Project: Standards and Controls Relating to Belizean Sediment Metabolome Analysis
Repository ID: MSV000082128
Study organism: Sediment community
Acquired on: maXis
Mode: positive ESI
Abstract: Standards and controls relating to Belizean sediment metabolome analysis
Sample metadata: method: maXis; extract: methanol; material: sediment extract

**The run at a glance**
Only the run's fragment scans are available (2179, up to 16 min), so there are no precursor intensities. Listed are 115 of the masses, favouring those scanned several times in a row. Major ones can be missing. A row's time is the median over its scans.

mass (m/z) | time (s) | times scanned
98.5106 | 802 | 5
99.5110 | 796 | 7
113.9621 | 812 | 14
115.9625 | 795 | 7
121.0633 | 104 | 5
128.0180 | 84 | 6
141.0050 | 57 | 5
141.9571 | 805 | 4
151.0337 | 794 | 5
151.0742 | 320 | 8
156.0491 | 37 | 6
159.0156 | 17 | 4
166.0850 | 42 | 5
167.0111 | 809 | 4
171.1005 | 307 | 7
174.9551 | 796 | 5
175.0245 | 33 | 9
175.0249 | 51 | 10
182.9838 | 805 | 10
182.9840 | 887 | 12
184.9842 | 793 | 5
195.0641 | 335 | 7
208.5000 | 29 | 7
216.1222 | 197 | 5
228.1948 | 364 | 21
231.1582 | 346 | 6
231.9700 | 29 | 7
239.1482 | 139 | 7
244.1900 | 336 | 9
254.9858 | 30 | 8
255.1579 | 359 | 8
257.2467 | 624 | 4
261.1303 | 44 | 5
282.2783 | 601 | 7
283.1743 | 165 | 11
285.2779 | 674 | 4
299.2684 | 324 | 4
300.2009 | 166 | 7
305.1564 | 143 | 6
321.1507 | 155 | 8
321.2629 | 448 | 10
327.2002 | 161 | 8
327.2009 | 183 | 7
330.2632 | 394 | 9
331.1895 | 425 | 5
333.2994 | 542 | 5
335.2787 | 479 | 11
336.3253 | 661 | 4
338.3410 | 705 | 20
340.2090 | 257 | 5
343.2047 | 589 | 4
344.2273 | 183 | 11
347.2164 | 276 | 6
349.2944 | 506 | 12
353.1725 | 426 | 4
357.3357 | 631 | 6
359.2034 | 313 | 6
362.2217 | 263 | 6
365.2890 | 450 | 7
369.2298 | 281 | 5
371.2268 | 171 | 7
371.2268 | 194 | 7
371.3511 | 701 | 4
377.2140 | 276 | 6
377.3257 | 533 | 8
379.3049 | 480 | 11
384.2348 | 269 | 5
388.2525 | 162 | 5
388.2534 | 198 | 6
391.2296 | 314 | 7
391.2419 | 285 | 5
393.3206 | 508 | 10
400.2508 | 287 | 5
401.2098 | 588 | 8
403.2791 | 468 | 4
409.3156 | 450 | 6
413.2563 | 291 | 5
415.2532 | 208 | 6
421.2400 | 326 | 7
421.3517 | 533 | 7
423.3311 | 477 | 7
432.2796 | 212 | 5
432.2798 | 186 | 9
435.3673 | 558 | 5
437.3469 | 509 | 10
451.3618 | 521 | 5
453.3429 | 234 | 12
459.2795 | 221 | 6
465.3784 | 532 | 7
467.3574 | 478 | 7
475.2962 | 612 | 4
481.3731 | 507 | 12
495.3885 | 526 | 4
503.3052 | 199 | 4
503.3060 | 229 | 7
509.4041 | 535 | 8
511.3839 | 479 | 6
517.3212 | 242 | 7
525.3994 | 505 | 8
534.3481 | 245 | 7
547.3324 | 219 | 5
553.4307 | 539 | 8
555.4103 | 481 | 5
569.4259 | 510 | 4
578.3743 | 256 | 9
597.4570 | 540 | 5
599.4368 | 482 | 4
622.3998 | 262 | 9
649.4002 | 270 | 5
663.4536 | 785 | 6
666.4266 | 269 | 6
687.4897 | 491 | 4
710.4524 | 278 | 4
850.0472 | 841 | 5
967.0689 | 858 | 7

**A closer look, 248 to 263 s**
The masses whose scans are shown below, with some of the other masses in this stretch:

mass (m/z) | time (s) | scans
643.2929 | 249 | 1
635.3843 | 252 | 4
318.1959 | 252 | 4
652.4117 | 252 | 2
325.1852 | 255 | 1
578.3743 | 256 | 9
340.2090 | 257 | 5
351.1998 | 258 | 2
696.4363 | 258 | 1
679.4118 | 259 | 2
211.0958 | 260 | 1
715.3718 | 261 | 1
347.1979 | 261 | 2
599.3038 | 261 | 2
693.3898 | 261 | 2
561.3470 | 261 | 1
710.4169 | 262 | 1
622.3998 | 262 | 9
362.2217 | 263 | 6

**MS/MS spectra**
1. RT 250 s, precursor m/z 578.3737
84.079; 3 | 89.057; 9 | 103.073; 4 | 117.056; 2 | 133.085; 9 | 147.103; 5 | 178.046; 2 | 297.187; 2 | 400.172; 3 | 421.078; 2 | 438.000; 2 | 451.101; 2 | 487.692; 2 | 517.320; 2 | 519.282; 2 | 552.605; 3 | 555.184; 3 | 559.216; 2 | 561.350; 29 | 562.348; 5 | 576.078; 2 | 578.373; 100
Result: Ion formula C25H56NO13+; adduct and structure open. A better scan would help confirm this.

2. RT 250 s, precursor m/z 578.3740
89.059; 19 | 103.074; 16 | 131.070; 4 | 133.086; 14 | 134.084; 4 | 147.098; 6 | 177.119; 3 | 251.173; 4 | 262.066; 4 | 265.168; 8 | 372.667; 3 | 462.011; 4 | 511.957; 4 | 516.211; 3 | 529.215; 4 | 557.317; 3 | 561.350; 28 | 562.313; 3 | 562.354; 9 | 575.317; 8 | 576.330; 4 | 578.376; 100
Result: Small ions: 131.070 C6H11O3+, 89.059 C4H9O2+. Possible markers: 89.059 (polyethylene glycol unit). No formula scored well. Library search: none.

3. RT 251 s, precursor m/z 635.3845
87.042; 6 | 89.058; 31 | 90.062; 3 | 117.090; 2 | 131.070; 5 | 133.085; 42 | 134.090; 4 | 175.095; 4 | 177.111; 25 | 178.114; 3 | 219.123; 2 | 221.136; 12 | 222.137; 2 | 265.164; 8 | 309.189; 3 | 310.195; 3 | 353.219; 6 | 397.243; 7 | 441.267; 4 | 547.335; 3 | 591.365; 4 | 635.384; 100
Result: Small ions: 133.085 C6H13O3+, 131.070 C6H11O3+, 89.058 C4H9O2+. Possible markers: 133.085 (polyethylene glycol unit), 89.058 (polyethylene glycol unit). No formula scored well. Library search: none. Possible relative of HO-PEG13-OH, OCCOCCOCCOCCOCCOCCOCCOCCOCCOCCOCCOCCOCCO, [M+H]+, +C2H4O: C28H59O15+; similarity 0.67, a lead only.

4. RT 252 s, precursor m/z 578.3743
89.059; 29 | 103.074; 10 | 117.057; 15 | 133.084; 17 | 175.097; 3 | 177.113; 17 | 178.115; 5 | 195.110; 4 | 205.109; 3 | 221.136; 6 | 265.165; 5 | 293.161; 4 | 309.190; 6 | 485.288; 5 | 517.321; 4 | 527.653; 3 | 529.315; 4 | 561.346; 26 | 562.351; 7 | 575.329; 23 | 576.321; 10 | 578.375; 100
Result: Neutral losses: NH3 to 561.346. Small ions: 89.059 C4H9O2+. Possible markers: 89.059 (polyethylene glycol unit). No formula scored well. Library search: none.

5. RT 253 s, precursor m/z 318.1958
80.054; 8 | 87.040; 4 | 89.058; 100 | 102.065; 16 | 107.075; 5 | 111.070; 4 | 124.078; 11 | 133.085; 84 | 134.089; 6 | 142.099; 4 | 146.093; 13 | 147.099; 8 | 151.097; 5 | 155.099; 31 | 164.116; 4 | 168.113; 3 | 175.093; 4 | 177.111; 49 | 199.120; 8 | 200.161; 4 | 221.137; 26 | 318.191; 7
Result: Small ions: 102.065 C3H8N3O+. No formula scored well. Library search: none.

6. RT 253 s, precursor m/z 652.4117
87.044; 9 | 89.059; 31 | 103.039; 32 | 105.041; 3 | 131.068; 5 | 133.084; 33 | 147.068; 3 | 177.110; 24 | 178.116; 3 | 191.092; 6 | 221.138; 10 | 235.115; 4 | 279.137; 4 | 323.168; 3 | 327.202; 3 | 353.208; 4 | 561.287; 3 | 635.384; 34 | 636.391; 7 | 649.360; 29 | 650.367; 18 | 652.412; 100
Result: Neutral losses: NH3 to 635.384. Small ions: 103.039 C4H7O3+, 89.059 C4H9O2+, 87.044 C4H7O2+. Possible markers: 89.059 (polyethylene glycol unit). No formula scored well. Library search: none.

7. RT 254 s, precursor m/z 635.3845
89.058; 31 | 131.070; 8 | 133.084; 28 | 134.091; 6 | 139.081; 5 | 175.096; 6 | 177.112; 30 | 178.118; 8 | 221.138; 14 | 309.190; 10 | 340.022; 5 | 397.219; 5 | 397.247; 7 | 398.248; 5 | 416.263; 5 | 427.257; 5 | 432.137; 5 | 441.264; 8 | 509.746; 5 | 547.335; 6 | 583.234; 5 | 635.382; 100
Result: Ion formula C28H59O15+; adduct and structure open. A better scan would help confirm this.

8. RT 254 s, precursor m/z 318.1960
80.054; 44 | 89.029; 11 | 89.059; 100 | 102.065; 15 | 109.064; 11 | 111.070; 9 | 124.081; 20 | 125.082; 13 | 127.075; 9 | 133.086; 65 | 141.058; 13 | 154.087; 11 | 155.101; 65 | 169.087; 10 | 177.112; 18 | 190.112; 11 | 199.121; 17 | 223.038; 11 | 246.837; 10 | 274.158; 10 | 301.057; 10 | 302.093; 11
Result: Small ions: 109.064 C7H9O+, 102.065 C3H8N3O+, 89.059 C4H9O2+. Possible markers: 89.059 (polyethylene glycol unit). No formula scored well. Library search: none.

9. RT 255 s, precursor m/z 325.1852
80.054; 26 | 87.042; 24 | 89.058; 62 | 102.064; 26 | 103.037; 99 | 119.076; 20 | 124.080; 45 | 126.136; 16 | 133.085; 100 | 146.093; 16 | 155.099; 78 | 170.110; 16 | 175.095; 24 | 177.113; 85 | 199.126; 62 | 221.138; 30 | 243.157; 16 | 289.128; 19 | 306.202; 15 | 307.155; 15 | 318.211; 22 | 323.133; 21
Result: Small ions: 133.085 C6H13O3+. Possible markers: 133.085 (polyethylene glycol unit). No formula scored well. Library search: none.

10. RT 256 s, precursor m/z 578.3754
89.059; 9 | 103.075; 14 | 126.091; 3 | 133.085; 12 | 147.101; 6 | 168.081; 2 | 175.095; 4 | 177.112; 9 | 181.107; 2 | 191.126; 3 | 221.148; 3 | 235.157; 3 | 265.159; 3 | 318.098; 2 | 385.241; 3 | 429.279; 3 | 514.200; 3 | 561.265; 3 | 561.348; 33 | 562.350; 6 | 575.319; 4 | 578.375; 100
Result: Neutral losses: NH3 to 561.348. Small ions: 147.101 C7H15O3+, 133.085 C6H13O3+, 103.075 C5H11O2+, 89.059 C4H9O2+. Possible markers: 133.085 (polyethylene glycol unit), 89.059 (polyethylene glycol unit). No formula scored well. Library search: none.

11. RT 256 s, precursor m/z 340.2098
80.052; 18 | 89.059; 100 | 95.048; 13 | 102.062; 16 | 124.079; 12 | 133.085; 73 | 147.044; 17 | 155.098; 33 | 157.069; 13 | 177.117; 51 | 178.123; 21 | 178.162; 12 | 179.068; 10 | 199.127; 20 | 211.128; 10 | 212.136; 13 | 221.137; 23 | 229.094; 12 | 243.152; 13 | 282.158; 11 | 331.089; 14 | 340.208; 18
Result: Small ions: 133.085 C6H13O3+, 89.059 C4H9O2+. Possible markers: 133.085 (polyethylene glycol unit), 89.059 (polyethylene glycol unit). No formula scored well. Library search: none.

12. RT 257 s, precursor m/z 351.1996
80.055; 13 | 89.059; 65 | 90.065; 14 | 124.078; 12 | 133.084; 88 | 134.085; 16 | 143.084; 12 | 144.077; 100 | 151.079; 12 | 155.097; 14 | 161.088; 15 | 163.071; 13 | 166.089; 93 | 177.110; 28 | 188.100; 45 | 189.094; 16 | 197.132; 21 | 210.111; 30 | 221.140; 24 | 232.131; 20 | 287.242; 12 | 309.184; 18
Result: Small ions: 143.084 C11H11+, 89.059 C4H9O2+. Possible markers: 89.059 (polyethylene glycol unit). No formula scored well. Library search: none.

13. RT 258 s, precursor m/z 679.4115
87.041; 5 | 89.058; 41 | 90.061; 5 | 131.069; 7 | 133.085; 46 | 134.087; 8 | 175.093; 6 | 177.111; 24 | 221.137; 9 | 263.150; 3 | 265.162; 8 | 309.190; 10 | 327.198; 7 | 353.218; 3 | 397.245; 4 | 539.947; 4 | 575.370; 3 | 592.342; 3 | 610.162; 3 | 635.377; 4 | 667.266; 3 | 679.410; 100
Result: Ion formula probably C30H63O16+. Another ion of the same compound would help confirm this. Estimated probability 0.68.
Fragment ions: m/z 89.058 C4H9O2+; m/z 131.069 C6H11O3+; m/z 133.085 C6H13O3+; m/z 177.111 C8H17O4+; m/z 221.137 C10H21O5+; m/z 265.162 C12H25O6+; m/z 327.198 C14H31O8+; m/z 679.410 precursor

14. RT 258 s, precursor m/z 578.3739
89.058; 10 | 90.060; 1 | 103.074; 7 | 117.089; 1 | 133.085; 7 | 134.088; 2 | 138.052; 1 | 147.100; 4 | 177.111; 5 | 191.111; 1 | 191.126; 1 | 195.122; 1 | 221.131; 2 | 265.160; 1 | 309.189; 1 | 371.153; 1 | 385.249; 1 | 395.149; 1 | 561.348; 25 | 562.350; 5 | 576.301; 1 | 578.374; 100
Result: Ion formula C25H56NO13+; adduct and structure open.

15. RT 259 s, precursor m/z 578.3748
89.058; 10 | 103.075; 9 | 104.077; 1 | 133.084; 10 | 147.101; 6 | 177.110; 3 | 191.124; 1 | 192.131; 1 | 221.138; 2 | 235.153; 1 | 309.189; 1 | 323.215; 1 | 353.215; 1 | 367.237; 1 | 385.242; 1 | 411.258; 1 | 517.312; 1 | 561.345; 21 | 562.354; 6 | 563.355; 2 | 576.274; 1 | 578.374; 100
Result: Ion formula probably C25H56NO13+. Another ion of the same compound would help confirm this. Estimated probability 0.54.
Fragment ions: m/z 103.075 C5H11O2+; m/z 133.084 C6H13O3+; m/z 147.101 C7H15O3+; m/z 177.110 C8H17O4+; m/z 235.153 C11H23O5+; m/z 309.189 C14H29O7+; m/z 561.345 C25H53O13+; m/z 578.374 precursor

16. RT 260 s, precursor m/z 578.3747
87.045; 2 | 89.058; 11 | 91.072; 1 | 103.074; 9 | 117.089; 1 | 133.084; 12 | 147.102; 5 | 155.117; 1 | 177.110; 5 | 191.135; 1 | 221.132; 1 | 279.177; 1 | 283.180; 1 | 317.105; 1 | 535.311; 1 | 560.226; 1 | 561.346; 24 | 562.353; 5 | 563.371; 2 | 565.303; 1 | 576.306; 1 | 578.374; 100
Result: Neutral losses: NH3 to 561.346. No formula scored well. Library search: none.

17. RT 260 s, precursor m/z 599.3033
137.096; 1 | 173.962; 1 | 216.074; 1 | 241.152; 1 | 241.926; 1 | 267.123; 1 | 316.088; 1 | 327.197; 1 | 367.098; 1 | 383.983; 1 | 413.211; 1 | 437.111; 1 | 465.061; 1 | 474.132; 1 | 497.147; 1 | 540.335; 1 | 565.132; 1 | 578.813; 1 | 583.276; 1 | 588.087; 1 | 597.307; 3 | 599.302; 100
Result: Ion formula probably C25H52KO13+. Another ion of the same compound would help confirm this.

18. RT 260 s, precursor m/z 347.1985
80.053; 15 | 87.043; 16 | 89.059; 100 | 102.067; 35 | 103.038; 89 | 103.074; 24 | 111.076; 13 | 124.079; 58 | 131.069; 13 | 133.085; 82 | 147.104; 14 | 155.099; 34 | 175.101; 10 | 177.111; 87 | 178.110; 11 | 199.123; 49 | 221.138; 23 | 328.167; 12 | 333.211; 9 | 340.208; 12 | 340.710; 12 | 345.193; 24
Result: Probably not a sample metabolite as such: magnesium adduct ion, MgC18H31N2OS+. Estimated probability 0.64.

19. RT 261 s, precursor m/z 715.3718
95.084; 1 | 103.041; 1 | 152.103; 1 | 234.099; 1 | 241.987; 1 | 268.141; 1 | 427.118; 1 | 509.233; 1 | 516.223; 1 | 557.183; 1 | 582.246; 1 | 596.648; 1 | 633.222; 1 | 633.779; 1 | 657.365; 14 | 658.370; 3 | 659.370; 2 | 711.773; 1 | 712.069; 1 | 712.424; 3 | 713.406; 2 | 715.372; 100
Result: Small ions: 95.084 C7H11+. Formula candidates: C45H51N2O6+ 0.08. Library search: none.

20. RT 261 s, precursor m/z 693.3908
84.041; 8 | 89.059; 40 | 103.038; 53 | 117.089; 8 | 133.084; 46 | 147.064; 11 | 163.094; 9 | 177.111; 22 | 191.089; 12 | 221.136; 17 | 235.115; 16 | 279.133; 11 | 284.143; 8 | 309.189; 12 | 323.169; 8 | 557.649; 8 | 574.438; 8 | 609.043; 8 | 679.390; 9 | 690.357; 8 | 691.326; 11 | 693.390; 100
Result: Small ions: 103.038 C4H7O3+, 89.059 C4H9O2+. Possible markers: 89.059 (polyethylene glycol unit). No formula scored well. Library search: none.

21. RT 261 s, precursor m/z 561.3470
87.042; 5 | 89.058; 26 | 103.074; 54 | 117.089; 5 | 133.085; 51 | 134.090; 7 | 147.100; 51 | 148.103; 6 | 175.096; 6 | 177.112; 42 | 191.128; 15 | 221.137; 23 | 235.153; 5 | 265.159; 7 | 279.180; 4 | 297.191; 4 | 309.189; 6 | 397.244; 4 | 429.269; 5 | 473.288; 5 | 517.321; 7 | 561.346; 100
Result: Ion formula C25H53O13+; adduct and structure open. Another ion of the same compound would help confirm this. Estimated probability 0.93.
Fragment ions: m/z 103.074 C5H11O2+; m/z 133.085 C6H13O3+; m/z 147.100 C7H15O3+; m/z 175.096 C8H15O4+; m/z 177.112 C8H17O4+; m/z 221.137 C10H21O5+; m/z 235.153 C11H23O5+; m/z 309.189 C14H29O7+; m/z 561.346 precursor

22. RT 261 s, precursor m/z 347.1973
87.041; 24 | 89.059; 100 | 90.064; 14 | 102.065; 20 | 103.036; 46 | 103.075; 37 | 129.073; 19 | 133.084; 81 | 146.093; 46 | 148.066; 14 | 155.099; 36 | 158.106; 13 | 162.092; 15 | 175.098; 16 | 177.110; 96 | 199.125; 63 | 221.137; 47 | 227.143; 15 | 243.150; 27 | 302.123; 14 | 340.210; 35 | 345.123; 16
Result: Small ions: 103.075 C5H11O2+, 102.065 C3H8N3O+, 89.059 C4H9O2+. Possible markers: 89.059 (polyethylene glycol unit). No formula scored well. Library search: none.

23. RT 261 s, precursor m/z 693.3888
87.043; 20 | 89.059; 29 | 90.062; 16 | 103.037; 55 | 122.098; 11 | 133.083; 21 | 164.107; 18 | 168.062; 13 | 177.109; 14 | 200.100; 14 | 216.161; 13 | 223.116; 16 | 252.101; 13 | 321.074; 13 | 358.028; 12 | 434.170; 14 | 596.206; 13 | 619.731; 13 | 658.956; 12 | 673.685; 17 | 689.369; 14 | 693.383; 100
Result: Small ions: 89.059 C4H9O2+, 87.043 C4H7O2+. Possible markers: 89.059 (polyethylene glycol unit). No formula scored well. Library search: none.

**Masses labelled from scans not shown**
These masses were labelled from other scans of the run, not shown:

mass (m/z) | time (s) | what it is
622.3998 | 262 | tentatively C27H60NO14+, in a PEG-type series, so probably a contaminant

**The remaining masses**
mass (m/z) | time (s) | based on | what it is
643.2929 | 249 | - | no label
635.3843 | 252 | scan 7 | probably C28H59O15+, in a PEG-type series, so probably a contaminant
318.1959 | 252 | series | probably an ethoxylated polymer, one of a series with steps of C2H4O
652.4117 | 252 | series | probably an ethoxylated polymer, one of a series with steps of C2H4O
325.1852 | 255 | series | probably an ethoxylated polymer, one of a series with steps of C2H4O
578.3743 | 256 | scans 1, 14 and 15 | probably C25H56NO13+, in a PEG-type series, so probably a contaminant
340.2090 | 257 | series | probably an ethoxylated polymer, one of a series with steps of C2H4O
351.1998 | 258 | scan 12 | no label
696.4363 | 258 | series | probably an ethoxylated polymer, one of a series with steps of C2H4O
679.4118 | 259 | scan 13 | tentatively C30H63O16+, in a PEG-type series, so probably a contaminant
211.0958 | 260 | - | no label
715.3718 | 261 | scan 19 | no label
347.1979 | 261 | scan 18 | probably a magnesium adduct ion, in a PEG-type series, so probably a contaminant
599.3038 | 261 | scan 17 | tentatively C25H52KO13+
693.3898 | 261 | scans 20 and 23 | no label
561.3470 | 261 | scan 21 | probably C25H53O13+, in a PEG-type series, so probably a contaminant
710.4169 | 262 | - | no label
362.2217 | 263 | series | probably an ethoxylated polymer, one of a series with steps of C2H4O